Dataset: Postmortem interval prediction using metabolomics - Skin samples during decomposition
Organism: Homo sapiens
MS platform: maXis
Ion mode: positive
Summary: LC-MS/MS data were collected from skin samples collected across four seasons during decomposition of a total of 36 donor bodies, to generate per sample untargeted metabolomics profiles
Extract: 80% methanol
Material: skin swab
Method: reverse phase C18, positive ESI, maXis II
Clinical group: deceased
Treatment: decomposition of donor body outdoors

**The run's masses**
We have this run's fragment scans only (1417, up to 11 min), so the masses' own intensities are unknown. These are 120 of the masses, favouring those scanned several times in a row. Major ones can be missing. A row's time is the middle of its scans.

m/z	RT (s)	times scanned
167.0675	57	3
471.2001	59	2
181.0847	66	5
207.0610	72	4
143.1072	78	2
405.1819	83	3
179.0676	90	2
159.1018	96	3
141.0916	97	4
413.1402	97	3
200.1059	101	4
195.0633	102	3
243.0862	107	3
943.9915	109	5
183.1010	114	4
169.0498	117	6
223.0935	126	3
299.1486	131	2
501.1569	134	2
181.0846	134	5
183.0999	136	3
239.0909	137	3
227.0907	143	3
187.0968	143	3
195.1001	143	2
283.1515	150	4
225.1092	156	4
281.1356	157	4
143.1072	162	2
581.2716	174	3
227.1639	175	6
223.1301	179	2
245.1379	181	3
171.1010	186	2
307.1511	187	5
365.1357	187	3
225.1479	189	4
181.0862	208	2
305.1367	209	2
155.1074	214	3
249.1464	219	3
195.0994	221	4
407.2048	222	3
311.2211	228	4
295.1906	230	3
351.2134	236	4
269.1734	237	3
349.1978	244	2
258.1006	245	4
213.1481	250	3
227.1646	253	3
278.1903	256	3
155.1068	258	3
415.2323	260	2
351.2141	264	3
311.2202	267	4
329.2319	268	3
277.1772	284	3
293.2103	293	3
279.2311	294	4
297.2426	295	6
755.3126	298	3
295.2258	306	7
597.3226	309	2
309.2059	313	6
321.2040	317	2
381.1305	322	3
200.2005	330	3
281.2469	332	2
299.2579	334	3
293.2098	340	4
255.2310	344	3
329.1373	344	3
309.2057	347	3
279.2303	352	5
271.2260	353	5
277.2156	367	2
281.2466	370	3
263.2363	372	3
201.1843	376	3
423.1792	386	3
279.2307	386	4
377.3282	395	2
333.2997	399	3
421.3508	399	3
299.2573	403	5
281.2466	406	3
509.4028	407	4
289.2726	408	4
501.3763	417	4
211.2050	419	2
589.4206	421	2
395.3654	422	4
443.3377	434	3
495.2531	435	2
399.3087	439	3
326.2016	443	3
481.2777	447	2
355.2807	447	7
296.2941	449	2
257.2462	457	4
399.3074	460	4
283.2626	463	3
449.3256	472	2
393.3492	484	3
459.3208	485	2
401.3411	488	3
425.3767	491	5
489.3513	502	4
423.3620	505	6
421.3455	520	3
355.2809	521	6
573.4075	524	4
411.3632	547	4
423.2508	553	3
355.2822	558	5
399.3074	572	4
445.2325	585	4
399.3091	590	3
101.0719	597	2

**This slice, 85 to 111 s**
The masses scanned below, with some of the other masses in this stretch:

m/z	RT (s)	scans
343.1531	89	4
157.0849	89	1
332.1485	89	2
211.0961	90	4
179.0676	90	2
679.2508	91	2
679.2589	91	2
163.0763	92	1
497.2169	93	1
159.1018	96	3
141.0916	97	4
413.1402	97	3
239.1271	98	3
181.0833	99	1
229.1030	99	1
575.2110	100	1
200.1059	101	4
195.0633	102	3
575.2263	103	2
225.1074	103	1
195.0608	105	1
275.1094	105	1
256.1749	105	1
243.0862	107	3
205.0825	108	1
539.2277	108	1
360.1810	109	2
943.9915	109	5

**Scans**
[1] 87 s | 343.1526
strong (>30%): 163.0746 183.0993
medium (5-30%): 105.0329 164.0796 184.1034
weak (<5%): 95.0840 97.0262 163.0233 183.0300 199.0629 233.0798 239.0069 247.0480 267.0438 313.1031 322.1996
[M+H]+ of C20H22O5; a weak lead is Di(propylene glycol) dibenzoate, CC(COCC(C)OC(=O)c1ccccc1)OC(=O)c1ccccc1 or something close to it. Confidence 0.61.
Peak assignments: 163.0746: C10H11O2+ | 105.0329: C7H5O+
Ranked candidates for C20H22O5 [M+H]+: Di(propylene glycol) dibenzoate, CC(COCC(C)OC(=O)c1ccccc1)OC(=O)c1ccccc1 (0.31) | 2-(2-benzoyloxypropoxy)propyl benzoate, CC(COC(=O)c1ccccc1)OCC(C)OC(=O)c1ccccc1 (0.20) | 3-(3-benzoyloxypropoxy)propyl benzoate, O=C(OCCCOCCCOC(=O)c1ccccc1)c1ccccc1 (0.10) | 3-(2-benzoyloxypropoxy)propyl benzoate, CC(COCCCOC(=O)c1ccccc1)OC(=O)c1ccccc1 (0.04) | something else (0.35)

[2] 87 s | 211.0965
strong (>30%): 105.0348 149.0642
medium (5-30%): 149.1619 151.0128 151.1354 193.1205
Ion formula C11H15O4+; adduct and structure open. A better scan would help confirm this.

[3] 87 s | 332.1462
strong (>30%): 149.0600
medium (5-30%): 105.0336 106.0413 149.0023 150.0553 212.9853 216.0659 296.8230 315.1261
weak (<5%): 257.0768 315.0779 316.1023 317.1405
Likely Diethylene glycol dibenzoate, O=C(OCCOCCOC(=O)c1ccccc1)c1ccccc1 (C18H18O5, [M+NH4]+). Confidence 0.83. Class: Benzene and substituted derivatives.
Peak assignments: 315.1261: C18H19O5+ (loss of NH3) | 216.0659: C12H10NO3+ | 150.0553: C8H8NO2+ | 149.0600: C9H9O2+ | 105.0336: C7H5O+ benzoyl
Ranked candidates for C18H18O5 [M+NH4]+: Diethylene glycol dibenzoate, O=C(OCCOCCOC(=O)c1ccccc1)c1ccccc1 (0.83) | something else (0.17)

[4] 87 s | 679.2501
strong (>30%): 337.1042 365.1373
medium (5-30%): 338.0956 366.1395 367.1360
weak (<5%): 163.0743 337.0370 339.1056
Best ion formula, uncertain: C35H35N8O5S+. A better scan would help confirm this. Confidence 0.60.
Ranked candidates for C35H34N8O5S [M+H]+: [C-]#[N+]C(=Cc1cc2c(s1)-c1ccc(N(C)CCOC(=O)NCc3ccc(COc4nc(N)nc5nc[nH]c45)cc3)cc1C2(C)C)C(=O)OC (0.16) | COC(=O)C(C#N)=Cc1cc2c(s1)-c1ccc(N(C)CCOC(=O)NCc3ccc(COc4nc(N)nc5nc[nH]c45)cc3)cc1C2(C)C (0.07) | something else (0.77)

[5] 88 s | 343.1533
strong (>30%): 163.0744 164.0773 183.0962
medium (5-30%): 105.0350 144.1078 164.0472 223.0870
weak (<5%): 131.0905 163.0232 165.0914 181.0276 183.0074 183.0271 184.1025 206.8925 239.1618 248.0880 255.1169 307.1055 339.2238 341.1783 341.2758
[M+H]+ of C20H22O5; a weak lead is Di(propylene glycol) dibenzoate, CC(COCC(C)OC(=O)c1ccccc1)OC(=O)c1ccccc1 or something close to it. Confidence 0.59.
Peak assignments: 183.0271: C8H7O5+ | 165.0914: C10H13O2+ | 163.0744: C10H11O2+ | 105.0350: C7H5O+
Ranked candidates for C20H22O5 [M+H]+: Di(propylene glycol) dibenzoate, CC(COCC(C)OC(=O)c1ccccc1)OC(=O)c1ccccc1 (0.30) | 2-(2-benzoyloxypropoxy)propyl benzoate, CC(COC(=O)c1ccccc1)OCC(C)OC(=O)c1ccccc1 (0.20) | 3-(3-benzoyloxypropoxy)propyl benzoate, O=C(OCCCOCCCOC(=O)c1ccccc1)c1ccccc1 (0.10) | 3-(2-benzoyloxypropoxy)propyl benzoate, CC(COCCCOC(=O)c1ccccc1)OC(=O)c1ccccc1 (0.04) | something else (0.36)

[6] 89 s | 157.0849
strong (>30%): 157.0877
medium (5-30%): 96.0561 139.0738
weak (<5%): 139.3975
Best ion formula, uncertain: C8H13O3+. A better scan would help confirm this. Confidence 0.75.
Peak assignments: 157.0877: precursor | 139.0738: C8H11O2+ (loss of H2O)
Ranked candidates for C8H12O3 [M+H]+: 4,5,6,7,8,8a-hexahydro-3aH-cyclohepta[d][1,3]dioxol-2-one, O=C1OC2CCCCCC2O1 (0.17) | 7a-methyl-4,5,6,7-tetrahydro-3aH-1,3-benzodioxol-2-one, CC12CCCCC1OC(=O)O2 (0.09) | 3a-hydroxy-3,4,5,6,7,7a-hexahydro-1-benzofuran-2-one, O=C1CC2(O)CCCCC2O1 (0.04) | something else (0.70)

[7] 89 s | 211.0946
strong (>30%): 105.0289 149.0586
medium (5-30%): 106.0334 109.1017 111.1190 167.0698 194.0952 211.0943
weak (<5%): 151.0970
Likely 2-(2-Hydroxyethoxy)ethyl benzoate, O=C(OCCOCCO)c1ccccc1 (C11H14O4, [M+H]+). Confidence 0.74. Class: Benzene and substituted derivatives.
Peak assignments: 211.0943: precursor | 167.0698: C9H11O3+ (loss of C2H4O) | 149.0586: C9H9O2+ (loss of C2H6O2) | 109.1017: C8H13+
Ranked candidates for C11H14O4 [M+H]+: 2-(2-Hydroxyethoxy)ethyl benzoate, O=C(OCCOCCO)c1ccccc1 (0.74) | something else (0.26)

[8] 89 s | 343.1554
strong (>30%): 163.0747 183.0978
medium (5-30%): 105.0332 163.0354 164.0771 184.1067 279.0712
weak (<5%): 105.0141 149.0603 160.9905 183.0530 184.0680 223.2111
[M+H]+ of C20H22O5; a weak lead is Di(propylene glycol) dibenzoate, CC(COCC(C)OC(=O)c1ccccc1)OC(=O)c1ccccc1 or something close to it. Confidence 0.60.
Peak assignments: 163.0747: C10H11O2+ | 105.0332: C7H5O+
Ranked candidates for C20H22O5 [M+H]+: Di(propylene glycol) dibenzoate, CC(COCC(C)OC(=O)c1ccccc1)OC(=O)c1ccccc1 (0.30) | 2-(2-benzoyloxypropoxy)propyl benzoate, CC(COC(=O)c1ccccc1)OCC(C)OC(=O)c1ccccc1 (0.20) | 3-(3-benzoyloxypropoxy)propyl benzoate, O=C(OCCCOCCCOC(=O)c1ccccc1)c1ccccc1 (0.10) | 3-(2-benzoyloxypropoxy)propyl benzoate, CC(COCCCOC(=O)c1ccccc1)OC(=O)c1ccccc1 (0.04) | something else (0.36)

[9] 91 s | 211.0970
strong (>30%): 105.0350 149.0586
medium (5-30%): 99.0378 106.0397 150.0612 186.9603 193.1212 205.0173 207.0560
Likely 2-(2-Hydroxyethoxy)ethyl benzoate, O=C(OCCOCCO)c1ccccc1 (C11H14O4, [M+H]+). Confidence 0.76. Class: Benzene and substituted derivatives. A better scan would help confirm this.
Peak assignments: 149.0586: C9H9O2+ (loss of C2H6O2) | 105.0350: C7H5O+ benzoyl
Ranked candidates for C11H14O4 [M+H]+: 2-(2-Hydroxyethoxy)ethyl benzoate, O=C(OCCOCCO)c1ccccc1 (0.76) | something else (0.24)

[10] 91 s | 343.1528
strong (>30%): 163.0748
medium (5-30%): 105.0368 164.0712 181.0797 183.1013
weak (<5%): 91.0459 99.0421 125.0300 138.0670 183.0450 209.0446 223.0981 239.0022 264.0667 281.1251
Tentatively Di(propylene glycol) dibenzoate, CC(COCC(C)OC(=O)c1ccccc1)OC(=O)c1ccccc1 (C20H22O5, [M+H]+). Confidence 0.56. Class: Benzene and substituted derivatives.
Peak assignments: 183.1013: C10H15O3+ | 163.0748: C10H11O2+
Ranked candidates for C20H22O5 [M+H]+: Di(propylene glycol) dibenzoate, CC(COCC(C)OC(=O)c1ccccc1)OC(=O)c1ccccc1 (0.56) | 2-(2-benzoyloxypropoxy)propyl benzoate, CC(COC(=O)c1ccccc1)OCC(C)OC(=O)c1ccccc1 (0.20) | 3-(3-benzoyloxypropoxy)propyl benzoate, O=C(OCCCOCCCOC(=O)c1ccccc1)c1ccccc1 (0.06) | 2-(1-benzoyloxypropan-2-yloxy)propyl benzoate, CC(COC(=O)c1ccccc1)OC(C)COC(=O)c1ccccc1 (0.06) | something else (0.12)

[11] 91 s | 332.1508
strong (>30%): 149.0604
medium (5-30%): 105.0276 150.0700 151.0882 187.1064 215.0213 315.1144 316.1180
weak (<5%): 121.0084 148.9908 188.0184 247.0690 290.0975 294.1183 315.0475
C18H22NO5+; most likely C18H18O5 as [M+NH4]+. No structure assigned. Confidence 0.73.
Peak assignments: 316.1180: C17H18NO5+ (loss of CH4) | 149.0604: C9H9O2+
Ranked candidates for C18H18O5 [M+NH4]+: Diethylene glycol dibenzoate, O=C(OCCOCCOC(=O)c1ccccc1)c1ccccc1 (0.38) | something else (0.62)

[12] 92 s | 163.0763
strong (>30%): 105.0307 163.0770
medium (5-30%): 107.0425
Ion formula C10H11O2+; adduct and structure open. A better scan would help confirm this.

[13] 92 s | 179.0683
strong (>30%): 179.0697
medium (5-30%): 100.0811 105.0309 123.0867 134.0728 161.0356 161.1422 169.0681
Best ion formula, uncertain: C10H11O3+. A better scan would help confirm this.

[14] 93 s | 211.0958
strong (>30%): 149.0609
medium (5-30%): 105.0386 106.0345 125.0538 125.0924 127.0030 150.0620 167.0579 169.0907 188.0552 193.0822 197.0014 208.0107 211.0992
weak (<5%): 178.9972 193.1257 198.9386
Likely 2-(2-Hydroxyethoxy)ethyl benzoate, O=C(OCCOCCO)c1ccccc1 (C11H14O4, [M+H]+). Confidence 0.76. Class: Benzene and substituted derivatives. A better scan would help confirm this.
Peak assignments: 149.0609: C9H9O2+ (loss of C2H6O2) | 127.0030: C5H3O4+ (loss of C6H12)
Ranked candidates for C11H14O4 [M+H]+: 2-(2-Hydroxyethoxy)ethyl benzoate, O=C(OCCOCCO)c1ccccc1 (0.76) | something else (0.24)

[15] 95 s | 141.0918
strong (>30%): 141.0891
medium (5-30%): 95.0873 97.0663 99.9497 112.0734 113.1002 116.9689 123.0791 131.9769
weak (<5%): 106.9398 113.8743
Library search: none. No formula scored well. Losses from the precursor: CH2O2 to 95.0873. Small ions: 97.0663 C6H9O+, 95.0873 C7H11+.

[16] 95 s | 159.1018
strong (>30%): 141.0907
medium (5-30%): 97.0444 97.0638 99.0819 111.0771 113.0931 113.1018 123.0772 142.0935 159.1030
C8H15O3+; most likely C8H14O3 as [M+H]+. No structure assigned. A better scan would help confirm this. Confidence 0.83.
Peak assignments: 159.1030: precursor | 141.0907: C8H13O2+ (loss of H2O) | 99.0819: C6H11O+ (loss of C2H4O2) | 97.0638: C6H9O+ (loss of C2H6O2)

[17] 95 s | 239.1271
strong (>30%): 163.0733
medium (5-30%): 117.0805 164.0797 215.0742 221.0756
Ion formula C13H19O4+; adduct and structure open. A better scan would help confirm this. Some main peaks are unassigned, so the spectrum may be mixed.

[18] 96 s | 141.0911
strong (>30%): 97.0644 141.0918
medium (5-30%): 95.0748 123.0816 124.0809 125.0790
Appears at about the same time as scan 16, and the two masses fit one molecule, C8H14O3, as [M+H]+ there and [M+H-H2O]+ here. The ion is then C8H13O2+.
Peak assignments: 141.0918: precursor | 123.0816: C8H11O+ (loss of H2O) | 97.0644: C6H9O+ (loss of C2H4O)
Ranked candidates for C8H12O2 [M+H]+: 1,4-dioxaspiro[4.5]dec-7-ene, C1=CCC2(CC1)OCCO2 (0.05) | 2-(cyclopenten-1-yl)-1,3-dioxolane, C1=C(C2OCCO2)CCC1 (0.04) | 1,4-dioxaspiro[4.5]dec-6-ene, C1=CC2(CCC1)OCCO2 (0.04) | something else (0.87)

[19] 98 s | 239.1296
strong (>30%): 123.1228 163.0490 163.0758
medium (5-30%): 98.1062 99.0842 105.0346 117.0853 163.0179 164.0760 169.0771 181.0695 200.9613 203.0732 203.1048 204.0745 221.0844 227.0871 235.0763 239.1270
Ion formula C13H19O4+; adduct and structure open. A better scan would help confirm this. Some main peaks are unassigned, so the spectrum may be mixed.

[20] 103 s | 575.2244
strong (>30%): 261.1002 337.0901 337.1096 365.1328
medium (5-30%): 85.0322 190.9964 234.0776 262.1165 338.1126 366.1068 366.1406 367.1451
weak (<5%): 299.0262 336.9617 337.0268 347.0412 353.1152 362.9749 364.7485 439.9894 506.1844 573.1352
C31H36NaO9+; most likely C31H36O9 as [M+Na]+. No structure assigned. A better scan would help confirm this. Confidence 0.74.
Peak assignments: 365.1328: C20H22NaO5+ | 353.1152: C22H18NaO3+ | 337.1096: C20H17O5+

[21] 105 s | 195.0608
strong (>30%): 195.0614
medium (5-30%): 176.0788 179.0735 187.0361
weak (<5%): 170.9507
Best ion formula, uncertain: C8H12NaO4+. A better scan would help confirm this.

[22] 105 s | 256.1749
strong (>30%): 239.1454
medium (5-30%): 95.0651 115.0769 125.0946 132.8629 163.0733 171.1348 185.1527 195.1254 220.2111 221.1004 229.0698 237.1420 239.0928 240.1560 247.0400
Ion formula C10H26NO6+; adduct and structure open. A better scan would help confirm this.

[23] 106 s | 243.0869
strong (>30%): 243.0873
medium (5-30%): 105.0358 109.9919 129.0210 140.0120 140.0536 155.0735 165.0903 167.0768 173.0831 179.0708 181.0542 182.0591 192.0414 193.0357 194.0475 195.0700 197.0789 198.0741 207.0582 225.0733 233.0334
Best ion formula, uncertain: C11H15O6+. A better scan would help confirm this.

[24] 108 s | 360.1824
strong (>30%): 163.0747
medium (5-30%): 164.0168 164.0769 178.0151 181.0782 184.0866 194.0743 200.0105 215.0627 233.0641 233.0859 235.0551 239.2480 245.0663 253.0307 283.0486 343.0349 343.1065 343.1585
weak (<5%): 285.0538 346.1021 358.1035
Tentatively Di(propylene glycol) dibenzoate, CC(COCC(C)OC(=O)c1ccccc1)OC(=O)c1ccccc1 (C20H22O5, [M+NH4]+). A better scan would help confirm this. Confidence 0.56.
Peak assignments: 163.0747: C10H11O2+
Ranked candidates for C20H22O5 [M+NH4]+: Di(propylene glycol) dibenzoate, CC(COCC(C)OC(=O)c1ccccc1)OC(=O)c1ccccc1 (0.56) | 3-(3-benzoyloxypropoxy)propyl benzoate, O=C(OCCCOCCCOC(=O)c1ccccc1)c1ccccc1 (0.09) | 2-(2-benzoyloxypropoxy)propyl benzoate, CC(COC(=O)c1ccccc1)OCC(C)OC(=O)c1ccccc1 (0.09) | something else (0.26)

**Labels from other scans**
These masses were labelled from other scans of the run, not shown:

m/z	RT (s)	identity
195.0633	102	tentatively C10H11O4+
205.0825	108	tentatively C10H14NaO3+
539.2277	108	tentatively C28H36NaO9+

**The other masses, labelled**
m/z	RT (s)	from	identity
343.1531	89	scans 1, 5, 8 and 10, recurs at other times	tentatively Di(propylene glycol) dibenzoate or an isomer, C20H22O5 [M+H]+, usually a lab contaminant (perhaps background, or a peak's tail)
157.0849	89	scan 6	tentatively C8H13O3+
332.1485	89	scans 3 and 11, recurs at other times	likely Diethylene glycol dibenzoate, C18H18O5 [M+NH4]+, usually a lab contaminant (perhaps background, or a peak's tail)
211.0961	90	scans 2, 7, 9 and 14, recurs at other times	likely 2-(2-Hydroxyethoxy)ethyl benzoate, C11H14O4 [M+H]+, usually a lab contaminant (perhaps background, or a peak's tail)
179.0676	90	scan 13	tentatively C10H11O3+
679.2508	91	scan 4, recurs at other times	tentatively C35H35N8O5S+ (perhaps background, or a peak's tail)
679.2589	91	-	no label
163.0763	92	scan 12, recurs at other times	probably C10H11O2+ (perhaps background, or a peak's tail)
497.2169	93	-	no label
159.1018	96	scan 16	probably C8H14O3 [M+H]+
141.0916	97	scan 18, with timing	probably [M+H-H2O]+ of the molecule that gives 159.1018 (C8H14O3)
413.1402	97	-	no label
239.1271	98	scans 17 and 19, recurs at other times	probably C13H19O4+ (the spectrum may be mixed) (perhaps background, or a peak's tail)
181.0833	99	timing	probably [M+Na]+ of the molecule that gives 159.1018 (C8H14O3)
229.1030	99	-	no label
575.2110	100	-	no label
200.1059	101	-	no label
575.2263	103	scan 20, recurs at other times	probably C31H36O9 [M+Na]+ (perhaps background, or a peak's tail)
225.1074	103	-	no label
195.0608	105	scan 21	tentatively C8H12NaO4+
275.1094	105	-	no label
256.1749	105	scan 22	probably C10H26NO6+
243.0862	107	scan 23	tentatively C11H15O6+
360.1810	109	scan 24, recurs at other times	tentatively Di(propylene glycol) dibenzoate, C20H22O5 [M+NH4]+, usually a lab contaminant (perhaps background, or a peak's tail)
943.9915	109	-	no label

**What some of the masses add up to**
- At 96 s, 3 masses probably come from one molecule, C8H14O3: 159.1018 [M+H]+, 181.0833 [M+Na]+ and 141.0916 [M+H-H2O]+.